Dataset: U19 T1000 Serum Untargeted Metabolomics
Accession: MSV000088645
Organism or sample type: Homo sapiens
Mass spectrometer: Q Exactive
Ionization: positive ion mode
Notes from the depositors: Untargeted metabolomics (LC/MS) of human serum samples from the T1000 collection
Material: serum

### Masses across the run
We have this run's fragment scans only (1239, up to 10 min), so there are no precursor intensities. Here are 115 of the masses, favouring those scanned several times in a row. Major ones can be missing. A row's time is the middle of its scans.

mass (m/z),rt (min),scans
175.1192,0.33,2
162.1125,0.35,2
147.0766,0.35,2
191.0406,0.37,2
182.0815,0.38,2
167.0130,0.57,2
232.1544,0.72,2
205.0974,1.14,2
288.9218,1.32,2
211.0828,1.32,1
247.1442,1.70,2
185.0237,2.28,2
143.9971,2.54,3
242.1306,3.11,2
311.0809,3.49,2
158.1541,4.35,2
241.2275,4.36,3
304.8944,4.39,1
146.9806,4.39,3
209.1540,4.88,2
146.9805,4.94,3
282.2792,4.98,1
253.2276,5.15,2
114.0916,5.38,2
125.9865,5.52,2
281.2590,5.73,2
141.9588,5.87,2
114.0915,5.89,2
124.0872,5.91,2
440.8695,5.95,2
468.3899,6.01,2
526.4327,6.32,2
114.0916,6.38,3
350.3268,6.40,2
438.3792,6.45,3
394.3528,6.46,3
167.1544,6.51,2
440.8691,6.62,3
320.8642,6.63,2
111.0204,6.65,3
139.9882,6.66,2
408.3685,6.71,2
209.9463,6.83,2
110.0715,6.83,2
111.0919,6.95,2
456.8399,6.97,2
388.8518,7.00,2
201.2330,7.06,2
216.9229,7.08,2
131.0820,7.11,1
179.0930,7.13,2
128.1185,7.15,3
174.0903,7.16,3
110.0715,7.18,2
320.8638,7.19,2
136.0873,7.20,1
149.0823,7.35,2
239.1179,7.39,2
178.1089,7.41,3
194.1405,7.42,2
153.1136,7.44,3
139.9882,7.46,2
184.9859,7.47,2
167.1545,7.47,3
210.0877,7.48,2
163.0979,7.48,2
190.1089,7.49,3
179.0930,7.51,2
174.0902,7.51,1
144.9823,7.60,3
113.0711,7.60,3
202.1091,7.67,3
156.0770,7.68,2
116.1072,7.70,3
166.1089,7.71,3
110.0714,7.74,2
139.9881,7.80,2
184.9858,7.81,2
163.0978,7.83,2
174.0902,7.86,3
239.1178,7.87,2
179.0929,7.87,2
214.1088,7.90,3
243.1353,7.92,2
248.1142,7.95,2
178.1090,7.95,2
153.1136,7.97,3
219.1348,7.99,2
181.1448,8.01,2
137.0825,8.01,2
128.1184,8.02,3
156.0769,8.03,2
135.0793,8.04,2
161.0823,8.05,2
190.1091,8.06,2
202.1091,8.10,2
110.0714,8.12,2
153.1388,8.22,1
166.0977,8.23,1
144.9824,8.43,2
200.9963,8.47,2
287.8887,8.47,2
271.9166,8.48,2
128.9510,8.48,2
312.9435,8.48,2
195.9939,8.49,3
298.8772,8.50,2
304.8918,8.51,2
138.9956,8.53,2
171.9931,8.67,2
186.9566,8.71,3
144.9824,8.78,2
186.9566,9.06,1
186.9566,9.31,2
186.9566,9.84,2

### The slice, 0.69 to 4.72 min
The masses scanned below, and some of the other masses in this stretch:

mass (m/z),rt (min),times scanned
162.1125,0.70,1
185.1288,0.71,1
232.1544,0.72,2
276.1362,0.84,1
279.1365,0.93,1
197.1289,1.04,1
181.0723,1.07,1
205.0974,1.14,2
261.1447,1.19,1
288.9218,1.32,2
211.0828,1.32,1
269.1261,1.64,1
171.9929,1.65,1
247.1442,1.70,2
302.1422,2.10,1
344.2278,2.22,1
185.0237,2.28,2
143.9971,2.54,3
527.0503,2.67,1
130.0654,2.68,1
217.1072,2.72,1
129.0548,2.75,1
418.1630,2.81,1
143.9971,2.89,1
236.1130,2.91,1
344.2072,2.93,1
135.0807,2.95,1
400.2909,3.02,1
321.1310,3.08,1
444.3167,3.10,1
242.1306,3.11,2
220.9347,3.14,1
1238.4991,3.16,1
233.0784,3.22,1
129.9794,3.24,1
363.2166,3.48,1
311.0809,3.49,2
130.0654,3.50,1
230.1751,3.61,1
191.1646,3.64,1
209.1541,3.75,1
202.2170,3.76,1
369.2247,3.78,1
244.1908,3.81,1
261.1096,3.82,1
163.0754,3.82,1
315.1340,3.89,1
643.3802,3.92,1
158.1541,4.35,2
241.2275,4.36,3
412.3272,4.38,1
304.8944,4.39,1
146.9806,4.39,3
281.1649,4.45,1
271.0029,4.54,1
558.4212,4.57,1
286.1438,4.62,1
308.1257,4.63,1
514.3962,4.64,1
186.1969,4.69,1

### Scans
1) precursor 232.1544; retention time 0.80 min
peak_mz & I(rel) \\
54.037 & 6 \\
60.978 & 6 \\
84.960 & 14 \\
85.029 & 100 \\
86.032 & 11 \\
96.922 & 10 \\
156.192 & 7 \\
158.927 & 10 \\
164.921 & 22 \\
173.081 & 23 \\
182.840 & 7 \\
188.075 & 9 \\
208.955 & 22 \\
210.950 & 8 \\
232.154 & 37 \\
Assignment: Composition C11H22NO4+; not identified further. Class: Fatty Acyls. This scan alone may not settle the call.
Peaks:
85.029: C4H5O2+
173.081: C8H13O4+
232.154: precursor

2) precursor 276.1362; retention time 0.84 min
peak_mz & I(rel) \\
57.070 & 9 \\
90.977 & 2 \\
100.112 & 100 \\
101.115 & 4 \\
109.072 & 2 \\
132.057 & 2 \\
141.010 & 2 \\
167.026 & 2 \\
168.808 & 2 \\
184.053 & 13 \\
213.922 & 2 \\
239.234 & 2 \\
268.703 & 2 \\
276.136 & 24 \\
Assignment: Ranked ion formulas (unconfirmed): C12H23NO4P+, score 0.50. Assuming C12H23NO4P+: fragment formulas: 100.112 C6H14N+, 57.070 C4H9+. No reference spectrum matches.

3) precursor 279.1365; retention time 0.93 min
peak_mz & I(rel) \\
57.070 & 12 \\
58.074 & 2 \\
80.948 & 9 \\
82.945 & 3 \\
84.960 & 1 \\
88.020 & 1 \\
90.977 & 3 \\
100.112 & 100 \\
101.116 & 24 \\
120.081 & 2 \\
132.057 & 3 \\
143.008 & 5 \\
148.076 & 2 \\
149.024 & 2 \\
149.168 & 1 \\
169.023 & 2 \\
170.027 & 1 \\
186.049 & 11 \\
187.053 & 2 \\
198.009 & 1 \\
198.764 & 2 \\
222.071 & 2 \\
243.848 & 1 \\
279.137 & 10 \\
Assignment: By mass alone: 100.112 C6H14N+, 57.070 C4H9+. No formula scored well. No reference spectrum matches.

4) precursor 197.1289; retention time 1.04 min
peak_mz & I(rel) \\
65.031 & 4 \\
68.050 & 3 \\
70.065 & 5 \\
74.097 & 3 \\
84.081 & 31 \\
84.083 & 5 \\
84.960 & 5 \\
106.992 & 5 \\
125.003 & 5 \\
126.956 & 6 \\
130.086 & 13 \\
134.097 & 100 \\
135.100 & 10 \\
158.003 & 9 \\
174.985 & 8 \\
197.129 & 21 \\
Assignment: Likely alpha-Amino-1H-pyrrole-1-hexanoic acid, NC(CCCCn1cccc1)C(=O)O (C10H16N2O2, [M+H]+). Class: Carboxylic acids and derivatives.
Peaks:
70.065: C4H8N+
84.081: C5H10N+
130.086: C6H12NO2+ (*CCCCC(N)C(=O)O)
134.097: C9H12N+
197.129: precursor
Structure candidates for C10H16N2O2 [M+H]+, most likely first:
alpha-Amino-1H-pyrrole-1-hexanoic acid, NC(CCCCn1cccc1)C(=O)O (72%)
other (28%)

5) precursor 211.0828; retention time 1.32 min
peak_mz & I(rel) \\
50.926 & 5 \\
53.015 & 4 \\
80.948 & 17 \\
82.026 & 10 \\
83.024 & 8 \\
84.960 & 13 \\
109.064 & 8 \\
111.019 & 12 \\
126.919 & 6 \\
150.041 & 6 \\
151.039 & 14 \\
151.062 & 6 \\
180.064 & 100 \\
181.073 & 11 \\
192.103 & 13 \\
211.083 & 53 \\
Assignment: Ion formula probably C8H11N4O3+.
Peaks:
83.024: C3H3N2O+
111.019: C4H3N2O2+
151.062: C6H7N4O+
180.064: C7H8N4O2+•
181.073: C7H9N4O2+
211.083: precursor

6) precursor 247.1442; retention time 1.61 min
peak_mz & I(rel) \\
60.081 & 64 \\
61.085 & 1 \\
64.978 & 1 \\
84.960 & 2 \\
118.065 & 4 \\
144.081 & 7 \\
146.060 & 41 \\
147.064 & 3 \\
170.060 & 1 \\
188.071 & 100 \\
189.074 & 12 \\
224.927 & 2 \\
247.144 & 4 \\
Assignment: Hypaphorine, C14H18N2O2, [M+H]+, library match (level 2). SMILES C[N+](C)(C)C(Cc1c[nH]c2ccccc12)C(=O)[O-]. (Carboxylic acids and derivatives).
Peaks:
60.081: C3H10N+ protonated trimethylamine
118.065: C8H8N+ (*c1c[nH]c2ccccc12)
144.081: C10H10N+
146.060: C9H8NO+
170.060: C11H8NO+
188.071: C11H10NO2+
247.144: precursor

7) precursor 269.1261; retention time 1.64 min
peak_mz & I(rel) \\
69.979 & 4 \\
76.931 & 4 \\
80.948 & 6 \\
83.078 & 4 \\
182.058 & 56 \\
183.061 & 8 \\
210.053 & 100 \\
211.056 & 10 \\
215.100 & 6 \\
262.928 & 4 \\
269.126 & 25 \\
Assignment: Elutes with scan 6, and together they fit one molecule, C14H18N2O2, as [M+H]+ there and [M+Na]+ here. So this ion is probably C14H18N2NaO2+.
Peaks:
182.058: C10H9NNaO+
210.053: C11H9NNaO2+
269.126: precursor

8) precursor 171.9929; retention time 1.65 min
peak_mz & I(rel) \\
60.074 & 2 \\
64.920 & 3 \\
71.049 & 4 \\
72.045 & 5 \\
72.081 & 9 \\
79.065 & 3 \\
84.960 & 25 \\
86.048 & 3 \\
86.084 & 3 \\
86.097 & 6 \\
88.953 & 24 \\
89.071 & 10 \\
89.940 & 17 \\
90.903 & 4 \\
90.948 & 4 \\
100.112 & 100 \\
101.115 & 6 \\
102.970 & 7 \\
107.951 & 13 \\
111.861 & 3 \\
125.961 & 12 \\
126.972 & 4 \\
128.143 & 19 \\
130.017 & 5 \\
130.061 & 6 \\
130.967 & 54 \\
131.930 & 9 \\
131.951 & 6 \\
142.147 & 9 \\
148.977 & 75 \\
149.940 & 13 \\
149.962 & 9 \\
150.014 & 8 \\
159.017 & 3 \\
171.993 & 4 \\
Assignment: Reads as inorganic or metal-containing ion.

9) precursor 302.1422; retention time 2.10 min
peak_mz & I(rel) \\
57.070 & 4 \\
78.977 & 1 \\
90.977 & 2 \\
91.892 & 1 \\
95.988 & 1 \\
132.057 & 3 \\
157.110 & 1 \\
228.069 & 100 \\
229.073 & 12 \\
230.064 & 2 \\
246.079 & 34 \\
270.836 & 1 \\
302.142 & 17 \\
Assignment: Likely Sulfonterol, CC(C)(C)NCC(O)c1ccc(O)c(CS(C)(=O)=O)c1 or a close isomer (C14H23NO4S, [M+H]+). Class: Benzene and substituted derivatives.
Peaks:
57.070: C4H9+
228.069: C10H14NO3S+
246.079: C10H16NO4S+
302.142: precursor
Structure candidates for C14H23NO4S [M+H]+, most likely first:
Sulfonterol, CC(C)(C)NCC(O)c1ccc(O)c(CS(C)(=O)=O)c1 (48%)
CC(NC(C)(C)C)C(O)c1ccc(O)c(S(C)(=O)=O)c1 (in silico) (6%)
other (46%)

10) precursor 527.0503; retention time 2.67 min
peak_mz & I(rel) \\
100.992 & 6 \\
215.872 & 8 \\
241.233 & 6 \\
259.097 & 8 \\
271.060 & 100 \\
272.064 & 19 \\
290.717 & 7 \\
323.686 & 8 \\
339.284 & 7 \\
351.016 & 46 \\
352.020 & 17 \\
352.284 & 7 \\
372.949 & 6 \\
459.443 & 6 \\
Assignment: Tentatively O=C(O)C1OC(Oc2cc(O)c3c(=O)cc(-c4ccc(OS(=O)(=O)O)cc4)oc3c2)C(O)C(O)C1O or a related isomer (C21H18O14S, [M+H]+).
Peaks:
259.097: C15H15O4+
271.060: C15H11O5+
351.016: C15H11O8S+
Structure candidates for C21H18O14S [M+H]+, most likely first:
O=C(O)C1OC(Oc2cc(O)c3c(=O)cc(-c4ccc(OS(=O)(=O)O)cc4)oc3c2)C(O)C(O)C1O (35%)
O=C(O)C1OC(Oc2cc(O)c3c(=O)c(-c4ccc(OS(=O)(=O)O)cc4)coc3c2)C(O)C(O)C1O (9%)
O=C(O)C1OC(Oc2ccc(-c3coc4cc(OS(=O)(=O)O)cc(O)c4c3=O)cc2)C(O)C(O)C1O (5%)
other (51%)

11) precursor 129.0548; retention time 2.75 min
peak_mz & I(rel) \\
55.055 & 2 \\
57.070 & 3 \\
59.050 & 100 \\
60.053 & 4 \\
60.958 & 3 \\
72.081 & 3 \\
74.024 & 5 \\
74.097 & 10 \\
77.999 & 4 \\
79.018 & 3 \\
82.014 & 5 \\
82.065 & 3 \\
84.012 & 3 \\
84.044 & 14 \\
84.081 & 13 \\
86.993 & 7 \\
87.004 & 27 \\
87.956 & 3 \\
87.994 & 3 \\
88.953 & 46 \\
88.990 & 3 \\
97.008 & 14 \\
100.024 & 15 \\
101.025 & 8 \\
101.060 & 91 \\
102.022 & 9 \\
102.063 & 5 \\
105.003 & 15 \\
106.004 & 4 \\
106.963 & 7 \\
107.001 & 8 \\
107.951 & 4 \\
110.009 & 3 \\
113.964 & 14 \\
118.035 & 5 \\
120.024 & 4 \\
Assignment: Neutral losses: CO to 101.060. By mass alone: 101.060 C5H9O2+, 84.044 C4H6NO+, 74.024 C2H4NO2+, 59.050 C3H7O+. No formula scored well. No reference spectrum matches.

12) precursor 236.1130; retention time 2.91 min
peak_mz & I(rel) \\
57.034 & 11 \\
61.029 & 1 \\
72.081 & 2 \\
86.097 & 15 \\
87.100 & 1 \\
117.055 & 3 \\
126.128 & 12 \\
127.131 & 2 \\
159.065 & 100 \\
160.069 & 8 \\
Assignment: Likely triacetin, CC(=O)OCC(COC(C)=O)OC(C)=O (C9H14O6, [M+NH4]+).
Peaks:
57.034: C3H5O+
159.065: C7H11O4+
Structure candidates for C9H14O6 [M+NH4]+, most likely first:
triacetin, CC(=O)OCC(COC(C)=O)OC(C)=O (82%)
other (18%)

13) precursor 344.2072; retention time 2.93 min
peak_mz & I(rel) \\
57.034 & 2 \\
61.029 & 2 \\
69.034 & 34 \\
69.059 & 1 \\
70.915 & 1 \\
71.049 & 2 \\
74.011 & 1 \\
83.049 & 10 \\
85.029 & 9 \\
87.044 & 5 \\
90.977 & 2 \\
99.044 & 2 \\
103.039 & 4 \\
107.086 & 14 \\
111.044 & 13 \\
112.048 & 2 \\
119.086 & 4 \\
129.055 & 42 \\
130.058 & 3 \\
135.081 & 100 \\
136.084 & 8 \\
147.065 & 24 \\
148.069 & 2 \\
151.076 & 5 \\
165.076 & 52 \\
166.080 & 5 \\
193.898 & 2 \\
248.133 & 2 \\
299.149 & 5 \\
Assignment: Ion formula probably C17H30NO6+.
Peaks:
69.034: C4H5O+
83.049: C5H7O+
85.029: C4H5O2+
87.044: C4H7O2+
103.039: C4H7O3+
107.086: C8H11+
111.044: C6H7O2+
129.055: C6H9O3+
135.081: C9H11O+
147.065: C6H11O4+
151.076: C9H11O2+
165.076: C6H13O5+
299.149: C15H23O6+

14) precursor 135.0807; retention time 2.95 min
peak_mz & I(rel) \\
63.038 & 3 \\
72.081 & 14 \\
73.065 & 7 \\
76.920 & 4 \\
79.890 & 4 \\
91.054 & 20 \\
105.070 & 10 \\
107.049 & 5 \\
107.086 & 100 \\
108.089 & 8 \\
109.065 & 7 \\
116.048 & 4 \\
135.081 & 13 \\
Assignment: Likely formula C9H10O ([M+H]+, ion C9H11O+). Class: Benzene and substituted derivatives.
Peaks:
91.054: C7H7+
105.070: C8H9+
107.049: C7H7O+
107.086: C8H11+
109.065: C7H9O+
135.081: precursor
Structure candidates for C9H10O [M+H]+, most likely first:
3,4-Dimethylbenzaldehyde, Cc1ccc(C=O)cc1C (15%)
2,4-Dimethylbenzaldehyde, Cc1ccc(C=O)c(C)c1 (7%)
3,5-Dimethylbenzaldehyde, Cc1cc(C)cc(C=O)c1 (4%)
other (74%)

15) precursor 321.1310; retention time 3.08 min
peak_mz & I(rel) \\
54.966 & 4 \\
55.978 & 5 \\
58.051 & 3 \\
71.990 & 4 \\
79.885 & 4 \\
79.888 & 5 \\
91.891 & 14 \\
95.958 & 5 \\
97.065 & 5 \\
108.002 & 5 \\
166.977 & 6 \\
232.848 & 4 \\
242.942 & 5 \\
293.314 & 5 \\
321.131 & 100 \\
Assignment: Composition C15H22NaO6+; not identified further. This ion alone may not settle the call.

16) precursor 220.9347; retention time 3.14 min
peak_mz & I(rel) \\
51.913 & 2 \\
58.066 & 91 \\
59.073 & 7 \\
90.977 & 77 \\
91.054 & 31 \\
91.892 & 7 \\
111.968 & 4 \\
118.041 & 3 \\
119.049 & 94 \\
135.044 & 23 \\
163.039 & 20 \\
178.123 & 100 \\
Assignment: No formula scored well. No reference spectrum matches.

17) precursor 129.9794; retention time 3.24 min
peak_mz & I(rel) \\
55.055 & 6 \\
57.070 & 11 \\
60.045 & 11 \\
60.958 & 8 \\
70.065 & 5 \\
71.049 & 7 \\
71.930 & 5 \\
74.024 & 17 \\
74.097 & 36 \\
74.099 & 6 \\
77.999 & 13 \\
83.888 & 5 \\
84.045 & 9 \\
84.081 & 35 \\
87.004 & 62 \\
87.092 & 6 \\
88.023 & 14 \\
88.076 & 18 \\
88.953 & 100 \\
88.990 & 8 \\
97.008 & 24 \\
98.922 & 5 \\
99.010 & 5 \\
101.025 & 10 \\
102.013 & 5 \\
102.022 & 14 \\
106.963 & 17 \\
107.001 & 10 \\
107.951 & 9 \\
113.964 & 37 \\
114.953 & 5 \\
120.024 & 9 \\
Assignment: No formula scored well. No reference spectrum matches.

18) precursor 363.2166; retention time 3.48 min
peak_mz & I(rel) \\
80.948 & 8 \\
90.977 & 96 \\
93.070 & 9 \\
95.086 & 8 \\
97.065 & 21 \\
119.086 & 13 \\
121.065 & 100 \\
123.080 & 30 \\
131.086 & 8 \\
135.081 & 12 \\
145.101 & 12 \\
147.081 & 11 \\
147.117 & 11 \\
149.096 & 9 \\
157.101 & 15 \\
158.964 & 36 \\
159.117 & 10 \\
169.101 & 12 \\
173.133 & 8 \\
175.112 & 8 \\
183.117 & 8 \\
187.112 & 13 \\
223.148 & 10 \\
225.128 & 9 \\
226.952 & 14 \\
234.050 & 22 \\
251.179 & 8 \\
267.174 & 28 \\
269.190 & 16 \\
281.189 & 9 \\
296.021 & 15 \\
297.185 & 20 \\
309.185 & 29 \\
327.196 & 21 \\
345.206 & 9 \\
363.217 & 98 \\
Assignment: [M+H]+ of C21H30O5; best candidate, uncertain: Hydrocortisone, CC12CCC(=O)C=C1CCC1C2C(O)CC2(C)C1CCC2(O)C(=O)CO. Class: Steroids and steroid derivatives.
Peaks:
93.070: C7H9+
95.086: C7H11+
97.065: C6H9O+
119.086: C9H11+
121.065: C8H9O+
123.080: C8H11O+
131.086: C10H11+
135.081: C9H11O+
145.101: C11H13+
147.081: C10H11O+
147.117: C11H15+
149.096: C10H13O+
157.101: C12H13+
159.117: C12H15+
169.101: C13H13+
173.133: C13H17+
175.112: C12H15O+
183.117: C14H15+
187.112: C13H15O+
251.179: C19H23+
267.174: C19H23O+
269.190: C19H25O+
281.189: C20H25O+
297.185: C20H25O2+
309.185: C21H25O2+
327.196: C21H27O3+
345.206: C21H29O4+
363.217: precursor
Structure candidates for C21H30O5 [M+H]+, most likely first:
Hydrocortisone, CC12CCC(=O)C=C1CCC1C2C(O)CC2(C)C1CCC2(O)C(=O)CO (61%)
CC12CCC(=O)C=C1CCC1(O)C2CCC2(C)C1CCC2(O)C(=O)CO (5%)
18-hydroxycorticosterone, CC12CCC(=O)C=C1CCC1C2C(O)CC2(CO)C(C(=O)CO)CCC12 (5%)
CC12CCC(=O)C=C1CCC1C2C(O)CC2(C)C1CCC21OC1(O)CO (3%)
CC12CCC(=O)C=C1CCC1C3CCC(O)(C(=O)CO)C3(C)CCC12O (3%)
other (23%)

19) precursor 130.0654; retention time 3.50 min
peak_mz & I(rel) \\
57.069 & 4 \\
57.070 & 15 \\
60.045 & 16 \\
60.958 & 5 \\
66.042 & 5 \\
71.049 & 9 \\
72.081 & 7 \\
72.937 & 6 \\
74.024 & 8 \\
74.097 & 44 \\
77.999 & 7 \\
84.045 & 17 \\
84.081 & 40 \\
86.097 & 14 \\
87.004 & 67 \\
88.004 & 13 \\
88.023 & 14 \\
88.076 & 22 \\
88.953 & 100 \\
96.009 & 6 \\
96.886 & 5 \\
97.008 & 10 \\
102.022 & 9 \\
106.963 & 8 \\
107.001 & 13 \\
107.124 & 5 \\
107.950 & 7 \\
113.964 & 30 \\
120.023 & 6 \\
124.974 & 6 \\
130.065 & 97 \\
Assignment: Ion formula probably C9H8N+. This spectrum alone may not be enough to confirm it. Much of the strong signal is not assigned to this ion.

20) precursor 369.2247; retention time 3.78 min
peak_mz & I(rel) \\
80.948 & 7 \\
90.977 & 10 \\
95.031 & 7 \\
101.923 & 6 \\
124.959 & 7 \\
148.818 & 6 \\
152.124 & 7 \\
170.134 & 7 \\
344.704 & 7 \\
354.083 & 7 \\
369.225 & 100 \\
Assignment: Composition C18H34NaO6+; not identified further. This ion alone may not settle the call.

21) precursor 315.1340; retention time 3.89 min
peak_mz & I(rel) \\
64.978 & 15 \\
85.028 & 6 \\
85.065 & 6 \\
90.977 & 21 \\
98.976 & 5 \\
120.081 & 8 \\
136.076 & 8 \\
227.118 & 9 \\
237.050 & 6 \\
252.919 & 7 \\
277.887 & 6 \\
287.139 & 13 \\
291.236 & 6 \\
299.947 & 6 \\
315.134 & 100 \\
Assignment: Composition C17H19N2O4+; not identified further. This scan alone may not settle the call.

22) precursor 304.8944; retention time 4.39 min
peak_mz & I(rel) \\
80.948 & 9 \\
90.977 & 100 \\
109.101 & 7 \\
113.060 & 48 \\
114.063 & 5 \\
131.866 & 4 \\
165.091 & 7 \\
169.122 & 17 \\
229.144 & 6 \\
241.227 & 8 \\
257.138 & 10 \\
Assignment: Reads as inorganic or metal-containing ion.

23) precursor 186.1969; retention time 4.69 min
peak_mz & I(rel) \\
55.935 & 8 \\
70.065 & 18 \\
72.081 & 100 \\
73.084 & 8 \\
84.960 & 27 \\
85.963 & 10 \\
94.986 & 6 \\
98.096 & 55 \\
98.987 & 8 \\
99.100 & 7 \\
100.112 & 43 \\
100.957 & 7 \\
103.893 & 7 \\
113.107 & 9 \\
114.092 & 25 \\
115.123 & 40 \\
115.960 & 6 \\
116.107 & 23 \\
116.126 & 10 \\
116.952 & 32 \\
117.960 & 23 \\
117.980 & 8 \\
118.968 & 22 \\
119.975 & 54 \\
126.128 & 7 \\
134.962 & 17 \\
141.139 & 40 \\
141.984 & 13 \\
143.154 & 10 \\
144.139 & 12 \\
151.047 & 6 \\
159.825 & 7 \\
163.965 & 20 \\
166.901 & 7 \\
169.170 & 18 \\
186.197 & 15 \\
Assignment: Likely formula C10H23N3 ([M+H]+, ion C10H24N3+).
Peaks:
70.065: C4H8N+
72.081: C4H10N+
98.096: C6H12N+
100.112: C6H14N+
113.107: C6H13N2+
115.123: C6H15N2+
126.128: C8H16N+
141.139: C8H17N2+
143.154: C8H19N2+
169.170: C10H21N2+
186.197: precursor

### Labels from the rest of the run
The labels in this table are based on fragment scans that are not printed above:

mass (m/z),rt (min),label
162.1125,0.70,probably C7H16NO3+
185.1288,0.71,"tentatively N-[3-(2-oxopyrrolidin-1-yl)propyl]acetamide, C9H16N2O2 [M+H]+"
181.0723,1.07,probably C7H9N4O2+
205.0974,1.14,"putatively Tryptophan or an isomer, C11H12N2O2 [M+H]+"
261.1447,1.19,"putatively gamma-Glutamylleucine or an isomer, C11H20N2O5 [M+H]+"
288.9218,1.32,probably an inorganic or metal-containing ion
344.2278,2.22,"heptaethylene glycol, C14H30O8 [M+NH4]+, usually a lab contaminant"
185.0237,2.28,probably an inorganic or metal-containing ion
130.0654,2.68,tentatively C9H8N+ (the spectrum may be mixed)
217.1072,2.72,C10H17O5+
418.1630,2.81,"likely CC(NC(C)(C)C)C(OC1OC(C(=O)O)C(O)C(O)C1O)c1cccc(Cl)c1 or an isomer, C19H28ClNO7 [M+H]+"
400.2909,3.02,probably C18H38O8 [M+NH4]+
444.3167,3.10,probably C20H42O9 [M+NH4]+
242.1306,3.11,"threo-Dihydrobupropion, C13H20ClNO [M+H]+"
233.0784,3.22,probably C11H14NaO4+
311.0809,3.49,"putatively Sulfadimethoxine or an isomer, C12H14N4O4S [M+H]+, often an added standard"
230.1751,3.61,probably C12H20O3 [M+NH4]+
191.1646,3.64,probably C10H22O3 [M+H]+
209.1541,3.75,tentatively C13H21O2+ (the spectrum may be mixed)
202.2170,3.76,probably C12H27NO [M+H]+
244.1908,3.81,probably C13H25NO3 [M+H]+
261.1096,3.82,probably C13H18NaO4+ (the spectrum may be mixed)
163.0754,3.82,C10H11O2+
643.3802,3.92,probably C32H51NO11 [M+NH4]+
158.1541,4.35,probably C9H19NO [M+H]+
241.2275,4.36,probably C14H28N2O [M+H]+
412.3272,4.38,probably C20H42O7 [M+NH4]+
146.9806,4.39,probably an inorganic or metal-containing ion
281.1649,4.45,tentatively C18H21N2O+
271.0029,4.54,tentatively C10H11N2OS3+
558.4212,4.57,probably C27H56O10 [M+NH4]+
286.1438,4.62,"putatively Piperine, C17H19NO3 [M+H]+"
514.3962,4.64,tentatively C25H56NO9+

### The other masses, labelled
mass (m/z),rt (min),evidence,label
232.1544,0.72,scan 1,probably C11H22NO4+
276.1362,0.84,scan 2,unlabelled
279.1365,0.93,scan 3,unlabelled
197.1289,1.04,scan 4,"likely alpha-Amino-1H-pyrrole-1-hexanoic acid, C10H16N2O2 [M+H]+"
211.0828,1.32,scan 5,tentatively C8H11N4O3+
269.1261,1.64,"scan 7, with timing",probably [M+Na]+ of the molecule that gives 247.1442 (putatively Hypaphorine)
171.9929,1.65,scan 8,probably an inorganic or metal-containing ion
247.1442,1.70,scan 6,"putatively Hypaphorine, C14H18N2O2 [M+H]+"
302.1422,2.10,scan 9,"likely Sulfonterol or an isomer, C14H23NO4S [M+H]+"
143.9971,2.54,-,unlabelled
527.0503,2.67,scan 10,"tentatively O=C(O)C1OC(Oc2cc(O)c3c(=O)cc(-c4ccc(OS(=O)(=O)O)cc4)oc3c2)C(O)C(O)C1O or an isomer, C21H18O14S [M+H]+"
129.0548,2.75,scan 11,unlabelled
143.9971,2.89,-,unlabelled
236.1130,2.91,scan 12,"likely triacetin, C9H14O6 [M+NH4]+"
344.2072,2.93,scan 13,tentatively C17H30NO6+
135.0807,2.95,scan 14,probably C9H10O [M+H]+
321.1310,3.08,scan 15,probably C15H22NaO6+
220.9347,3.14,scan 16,unlabelled
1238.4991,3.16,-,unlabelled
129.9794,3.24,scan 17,unlabelled
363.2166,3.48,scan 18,"tentatively Hydrocortisone, C21H30O5 [M+H]+"
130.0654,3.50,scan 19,tentatively C9H8N+ (the spectrum may be mixed)
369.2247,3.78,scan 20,probably C18H34NaO6+
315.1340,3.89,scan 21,probably C17H19N2O4+
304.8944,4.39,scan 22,probably an inorganic or metal-containing ion
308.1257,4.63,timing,probably [M+Na]+ of the molecule that gives 286.1438 (putatively Piperine)
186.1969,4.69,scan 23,probably C10H23N3 [M+H]+

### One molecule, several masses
- At 1.70 min, 2 masses probably come from one molecule, putatively Hypaphorine (C14H18N2O2): 247.1442 [M+H]+ and 269.1261 [M+Na]+.
- At 4.62 min, 2 masses probably come from one molecule, putatively Piperine (C17H19NO3): 286.1438 [M+H]+ and 308.1257 [M+Na]+.